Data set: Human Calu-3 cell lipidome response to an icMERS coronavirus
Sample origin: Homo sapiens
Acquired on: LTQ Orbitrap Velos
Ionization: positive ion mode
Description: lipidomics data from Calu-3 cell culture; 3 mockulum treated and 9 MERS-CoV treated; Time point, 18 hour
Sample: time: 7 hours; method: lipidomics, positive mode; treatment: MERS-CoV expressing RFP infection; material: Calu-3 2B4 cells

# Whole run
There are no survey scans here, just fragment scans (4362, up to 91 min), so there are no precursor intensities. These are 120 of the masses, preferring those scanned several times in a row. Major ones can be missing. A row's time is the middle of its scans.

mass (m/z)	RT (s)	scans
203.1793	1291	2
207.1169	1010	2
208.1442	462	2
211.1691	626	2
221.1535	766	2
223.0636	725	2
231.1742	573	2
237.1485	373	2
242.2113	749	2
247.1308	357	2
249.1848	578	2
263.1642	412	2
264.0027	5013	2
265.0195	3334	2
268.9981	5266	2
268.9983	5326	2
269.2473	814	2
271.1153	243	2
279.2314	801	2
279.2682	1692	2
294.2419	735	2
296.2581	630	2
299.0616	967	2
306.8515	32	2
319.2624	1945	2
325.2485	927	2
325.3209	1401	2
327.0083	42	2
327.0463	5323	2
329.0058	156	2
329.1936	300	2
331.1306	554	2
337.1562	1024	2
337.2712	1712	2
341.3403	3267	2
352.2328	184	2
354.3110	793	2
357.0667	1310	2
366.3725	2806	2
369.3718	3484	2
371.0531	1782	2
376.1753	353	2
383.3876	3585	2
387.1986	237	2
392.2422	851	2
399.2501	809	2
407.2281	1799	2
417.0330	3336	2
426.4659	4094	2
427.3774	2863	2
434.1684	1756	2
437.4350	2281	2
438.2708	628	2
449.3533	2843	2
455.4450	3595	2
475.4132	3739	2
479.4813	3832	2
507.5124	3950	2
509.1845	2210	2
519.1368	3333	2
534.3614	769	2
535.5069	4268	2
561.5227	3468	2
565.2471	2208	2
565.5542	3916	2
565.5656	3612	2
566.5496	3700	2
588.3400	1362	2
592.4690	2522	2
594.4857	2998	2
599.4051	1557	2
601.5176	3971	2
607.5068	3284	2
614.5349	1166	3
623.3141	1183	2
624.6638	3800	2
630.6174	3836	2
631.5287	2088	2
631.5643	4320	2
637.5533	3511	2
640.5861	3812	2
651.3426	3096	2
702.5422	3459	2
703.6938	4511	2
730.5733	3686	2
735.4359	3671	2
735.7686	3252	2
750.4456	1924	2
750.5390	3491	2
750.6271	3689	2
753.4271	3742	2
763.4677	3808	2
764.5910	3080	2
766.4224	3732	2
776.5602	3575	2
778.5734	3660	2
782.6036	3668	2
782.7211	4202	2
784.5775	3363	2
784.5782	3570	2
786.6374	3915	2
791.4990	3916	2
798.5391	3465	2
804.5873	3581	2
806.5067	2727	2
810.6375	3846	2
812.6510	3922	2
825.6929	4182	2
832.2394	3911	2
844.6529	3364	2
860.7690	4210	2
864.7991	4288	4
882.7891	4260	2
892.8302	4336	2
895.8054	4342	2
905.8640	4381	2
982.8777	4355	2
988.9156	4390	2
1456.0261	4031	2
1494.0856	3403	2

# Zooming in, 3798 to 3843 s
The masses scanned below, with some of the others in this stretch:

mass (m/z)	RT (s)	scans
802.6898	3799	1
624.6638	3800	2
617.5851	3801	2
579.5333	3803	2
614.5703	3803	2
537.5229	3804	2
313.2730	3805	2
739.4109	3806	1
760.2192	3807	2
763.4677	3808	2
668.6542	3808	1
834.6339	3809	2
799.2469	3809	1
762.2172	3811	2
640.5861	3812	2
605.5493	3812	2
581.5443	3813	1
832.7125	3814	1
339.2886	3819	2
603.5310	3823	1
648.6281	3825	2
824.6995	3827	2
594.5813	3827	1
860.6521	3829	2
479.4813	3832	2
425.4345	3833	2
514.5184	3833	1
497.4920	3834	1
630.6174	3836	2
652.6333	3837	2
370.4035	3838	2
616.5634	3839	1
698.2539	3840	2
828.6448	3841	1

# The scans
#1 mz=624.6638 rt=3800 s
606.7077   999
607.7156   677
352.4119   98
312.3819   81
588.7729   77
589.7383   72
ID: Tentative composition C41H86NO2+. This scan alone may not settle the call.

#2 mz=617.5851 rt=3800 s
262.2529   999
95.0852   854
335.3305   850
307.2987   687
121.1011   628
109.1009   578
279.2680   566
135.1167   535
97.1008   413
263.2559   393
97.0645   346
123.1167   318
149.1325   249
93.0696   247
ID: Small ions: 149.1325 C11H17+, 135.1167 C10H15+, 123.1167 C9H15+, 121.1011 C9H13+, 109.1009 C8H13+, 97.1008 C7H13+, 97.0645 C6H9O+, 95.0852 C7H11+, 93.0696 C7H9+.

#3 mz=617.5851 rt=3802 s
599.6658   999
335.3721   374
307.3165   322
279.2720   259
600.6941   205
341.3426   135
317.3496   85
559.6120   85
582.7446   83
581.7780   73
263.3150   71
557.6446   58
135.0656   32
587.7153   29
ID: Tentative composition C41H77O3+. This scan alone may not settle the call. Much of the strong signal is not assigned to this ion.

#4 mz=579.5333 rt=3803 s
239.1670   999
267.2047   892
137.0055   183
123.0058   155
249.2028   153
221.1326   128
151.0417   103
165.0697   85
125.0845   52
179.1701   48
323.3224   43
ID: Composition C37H71O4+; not identified further. This scan alone may not settle the call.

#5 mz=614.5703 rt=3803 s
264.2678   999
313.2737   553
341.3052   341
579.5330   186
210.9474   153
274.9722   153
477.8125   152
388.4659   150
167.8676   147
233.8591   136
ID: Composition C37H76NO5+; not identified further. This scan alone may not settle the call.
Fragment ions: 264.2678: C18H34N+; 313.2737: C19H37O3+; 341.3052: C21H41O3+; 579.5330: C37H71O4+ (H2O + NH3 lost)

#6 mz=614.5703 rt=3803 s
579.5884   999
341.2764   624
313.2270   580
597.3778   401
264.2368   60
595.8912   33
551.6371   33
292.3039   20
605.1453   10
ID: Tentative composition C37H76NO5+. This scan alone may not settle the call. Much of the strong signal is not assigned to this ion.

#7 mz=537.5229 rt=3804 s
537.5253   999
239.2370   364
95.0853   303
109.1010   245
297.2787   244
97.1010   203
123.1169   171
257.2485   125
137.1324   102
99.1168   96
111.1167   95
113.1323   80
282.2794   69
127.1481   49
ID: Tentative composition C35H69O3+. Another ion of the same compound would help confirm this.
Fragment ions: 95.0853: C7H11+; 97.1010: C7H13+; 99.1168: C7H15+; 109.1010: C8H13+; 111.1167: C8H15+; 113.1323: C8H17+; 123.1169: C9H15+; 127.1481: C9H19+; 137.1324: C10H17+; 239.2370: C16H31O+; 297.2787: C19H37O2+; 537.5253: C35H69O3+ (precursor)

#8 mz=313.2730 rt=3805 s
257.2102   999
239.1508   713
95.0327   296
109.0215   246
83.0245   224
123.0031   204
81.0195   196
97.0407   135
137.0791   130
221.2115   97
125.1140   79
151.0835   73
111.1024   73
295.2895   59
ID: Tentative composition C19H37O3+.

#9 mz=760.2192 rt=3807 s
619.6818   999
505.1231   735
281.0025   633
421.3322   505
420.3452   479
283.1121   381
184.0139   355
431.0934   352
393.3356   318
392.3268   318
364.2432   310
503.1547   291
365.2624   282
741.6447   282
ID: Likely siloxane background ion. This scan alone may not settle the call.

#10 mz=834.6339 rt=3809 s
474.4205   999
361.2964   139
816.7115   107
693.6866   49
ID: Composition C49H89NO7P+; not identified further. This scan alone may not settle the call.
Fragment ions: 361.2964: C23H39NO2+•

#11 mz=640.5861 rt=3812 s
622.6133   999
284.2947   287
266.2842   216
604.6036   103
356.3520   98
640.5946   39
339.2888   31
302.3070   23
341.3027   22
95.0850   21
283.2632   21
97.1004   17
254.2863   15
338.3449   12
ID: Composition C39H78NO5+; not identified further. Much of the strong signal is not assigned to this ion.

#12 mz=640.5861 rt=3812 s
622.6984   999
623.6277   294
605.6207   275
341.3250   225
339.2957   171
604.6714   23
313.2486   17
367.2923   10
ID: Tentative composition C39H78NO5+. Much of the strong signal is not assigned to this ion.

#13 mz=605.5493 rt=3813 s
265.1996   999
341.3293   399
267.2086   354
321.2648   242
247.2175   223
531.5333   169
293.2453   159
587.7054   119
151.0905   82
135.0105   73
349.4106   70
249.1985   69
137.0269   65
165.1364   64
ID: Composition C39H73O4+; not identified further. This scan alone may not settle the call.

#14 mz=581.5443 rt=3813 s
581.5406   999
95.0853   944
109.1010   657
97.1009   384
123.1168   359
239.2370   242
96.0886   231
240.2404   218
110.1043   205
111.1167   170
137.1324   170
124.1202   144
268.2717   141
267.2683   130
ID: Small ions: 137.1324 C10H17+, 123.1168 C9H15+, 111.1167 C8H15+, 109.1010 C8H13+, 97.1009 C7H13+, 95.0853 C7H11+.

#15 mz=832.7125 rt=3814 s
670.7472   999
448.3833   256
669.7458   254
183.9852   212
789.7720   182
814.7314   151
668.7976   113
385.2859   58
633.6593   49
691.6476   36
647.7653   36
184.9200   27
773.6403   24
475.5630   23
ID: Tentative composition C48H96NO9+. The selected precursor is its M+2 isotope peak.

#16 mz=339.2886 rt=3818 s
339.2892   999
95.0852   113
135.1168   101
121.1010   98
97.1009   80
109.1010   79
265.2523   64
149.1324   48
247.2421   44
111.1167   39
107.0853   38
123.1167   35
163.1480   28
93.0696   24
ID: C21H39O3+; most likely C21H40O4 as [M+H-H2O]+. No structure assigned.
Fragment ions: 93.0696: C7H9+; 95.0852: C7H11+; 97.1009: C7H13+; 107.0853: C8H11+; 109.1010: C8H13+; 111.1167: C8H15+; 121.1010: C9H13+; 123.1167: C9H15+; 135.1168: C10H15+; 149.1324: C11H17+; 163.1480: C12H19+; 247.2421: C18H31+ (C3H8O3 lost); 265.2523: C18H33O+ (C3H6O2 lost); 339.2892: C21H39O3+ (precursor)

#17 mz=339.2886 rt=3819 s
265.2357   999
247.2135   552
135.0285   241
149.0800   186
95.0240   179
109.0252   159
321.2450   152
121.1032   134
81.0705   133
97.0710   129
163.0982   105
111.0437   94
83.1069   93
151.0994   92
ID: Composition C21H39O3+; not identified further. This scan alone may not settle the call. Much of the strong signal is not assigned to this ion.

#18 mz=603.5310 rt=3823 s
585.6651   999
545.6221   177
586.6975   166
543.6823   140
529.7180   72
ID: Likely inorganic or metal-containing ion.

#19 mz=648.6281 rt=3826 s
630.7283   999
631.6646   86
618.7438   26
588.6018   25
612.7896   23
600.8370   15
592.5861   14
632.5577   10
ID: Composition C42H82NO3+; not identified further. This scan alone may not settle the call. Much of the strong signal is not assigned to this ion.

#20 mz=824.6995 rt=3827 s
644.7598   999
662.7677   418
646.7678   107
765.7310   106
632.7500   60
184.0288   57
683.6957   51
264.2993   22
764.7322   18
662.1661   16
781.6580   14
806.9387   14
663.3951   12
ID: Tentative composition C49H94NO8+. This scan alone may not settle the call. Much of the strong signal is not assigned to this ion.

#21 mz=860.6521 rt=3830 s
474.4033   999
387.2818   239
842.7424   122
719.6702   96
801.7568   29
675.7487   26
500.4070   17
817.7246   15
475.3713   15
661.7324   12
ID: Composition C51H91NO7P+; not identified further. This scan alone may not settle the call.

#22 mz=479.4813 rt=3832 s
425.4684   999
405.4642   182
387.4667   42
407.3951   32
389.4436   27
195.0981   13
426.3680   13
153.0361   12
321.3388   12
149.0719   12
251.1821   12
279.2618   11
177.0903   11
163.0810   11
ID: Tentative composition C32H63O2+. This scan alone may not settle the call.

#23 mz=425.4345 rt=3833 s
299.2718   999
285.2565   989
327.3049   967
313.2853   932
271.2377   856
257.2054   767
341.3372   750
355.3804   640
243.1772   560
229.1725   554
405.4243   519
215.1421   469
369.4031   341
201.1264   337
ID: Tentative composition C28H57O2+. Much of the strong signal is not assigned to this ion.

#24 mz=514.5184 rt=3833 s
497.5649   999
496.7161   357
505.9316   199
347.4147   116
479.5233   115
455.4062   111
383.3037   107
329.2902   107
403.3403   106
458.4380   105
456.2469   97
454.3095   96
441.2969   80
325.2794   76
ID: Tentative composition C32H68NO3+. This scan alone may not settle the call. Much of the strong signal is not assigned to this ion.

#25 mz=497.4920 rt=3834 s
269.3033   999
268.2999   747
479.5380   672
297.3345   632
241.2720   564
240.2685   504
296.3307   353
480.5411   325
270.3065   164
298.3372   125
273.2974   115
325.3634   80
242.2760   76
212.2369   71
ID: Tentative composition C32H65O3+. This scan alone may not settle the call.

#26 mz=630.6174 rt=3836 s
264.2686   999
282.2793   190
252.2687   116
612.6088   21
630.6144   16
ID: Tentatively the lipid Cer 42:2;O2 (C42H81NO3, [M+H-H2O]+).
Fragment ions: 252.2687: C17H34N+; 264.2686: C18H34N+; 282.2793: C18H36NO+; 630.6144: C42H80NO2+ (precursor)

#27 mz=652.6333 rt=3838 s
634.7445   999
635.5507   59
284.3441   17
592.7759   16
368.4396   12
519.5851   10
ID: Likely inorganic or metal-containing ion.

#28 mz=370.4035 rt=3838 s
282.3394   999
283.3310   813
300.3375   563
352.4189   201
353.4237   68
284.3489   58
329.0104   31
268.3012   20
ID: Composition C24H52NO+; not identified further. This scan alone may not settle the call. Much of the strong signal is not assigned to this ion.

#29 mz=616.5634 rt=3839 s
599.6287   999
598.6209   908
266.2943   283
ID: Composition C38H75NNaO3+; not identified further. Another ion of the same compound would help confirm this.

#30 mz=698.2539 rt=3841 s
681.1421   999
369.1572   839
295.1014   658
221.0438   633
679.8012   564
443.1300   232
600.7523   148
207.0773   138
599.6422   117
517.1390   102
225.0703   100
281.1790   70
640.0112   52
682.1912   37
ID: Likely siloxane background ion. This scan alone may not settle the call.

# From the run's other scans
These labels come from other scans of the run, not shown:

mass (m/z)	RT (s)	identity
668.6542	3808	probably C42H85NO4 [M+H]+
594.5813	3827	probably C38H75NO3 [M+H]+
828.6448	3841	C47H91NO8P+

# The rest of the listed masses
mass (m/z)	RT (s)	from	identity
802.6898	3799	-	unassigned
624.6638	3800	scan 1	tentatively C41H86NO2+
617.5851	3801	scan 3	tentatively C41H77O3+ (the spectrum may be mixed)
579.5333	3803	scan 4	probably C37H71O4+
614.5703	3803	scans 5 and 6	probably C37H76NO5+
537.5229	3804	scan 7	tentatively C35H69O3+
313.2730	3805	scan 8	tentatively C19H37O3+
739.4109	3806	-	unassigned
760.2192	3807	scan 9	probably a siloxane background ion
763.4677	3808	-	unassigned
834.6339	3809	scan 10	probably C49H89NO7P+
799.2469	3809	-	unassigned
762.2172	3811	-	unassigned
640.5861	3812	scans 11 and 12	probably C39H78NO5+ (the spectrum may be mixed)
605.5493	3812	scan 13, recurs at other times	probably C39H73O4+ (perhaps background, or a peak's tail)
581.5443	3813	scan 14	unassigned
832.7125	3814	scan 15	perhaps an isotope peak of C48H96NO9+
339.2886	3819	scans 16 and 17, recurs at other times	probably C21H40O4 [M+H-H2O]+ (perhaps background, or a peak's tail)
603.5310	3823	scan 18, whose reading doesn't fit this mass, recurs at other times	unassigned (perhaps background, or a peak's tail)
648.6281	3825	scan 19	probably C42H82NO3+ (the spectrum may be mixed)
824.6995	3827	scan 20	tentatively C49H94NO8+ (the spectrum may be mixed)
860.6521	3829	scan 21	probably C51H91NO7P+
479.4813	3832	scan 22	tentatively C32H63O2+
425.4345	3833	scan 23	tentatively C28H57O2+ (the spectrum may be mixed)
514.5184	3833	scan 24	tentatively C32H68NO3+ (the spectrum may be mixed)
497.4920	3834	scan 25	tentatively C32H65O3+
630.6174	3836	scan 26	tentatively Cer 42:2;O2, C42H81NO3 [M+H-H2O]+
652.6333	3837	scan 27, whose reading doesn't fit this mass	unassigned
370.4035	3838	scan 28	probably C24H52NO+ (the spectrum may be mixed)
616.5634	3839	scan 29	probably C38H75NNaO3+
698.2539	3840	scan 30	probably a siloxane background ion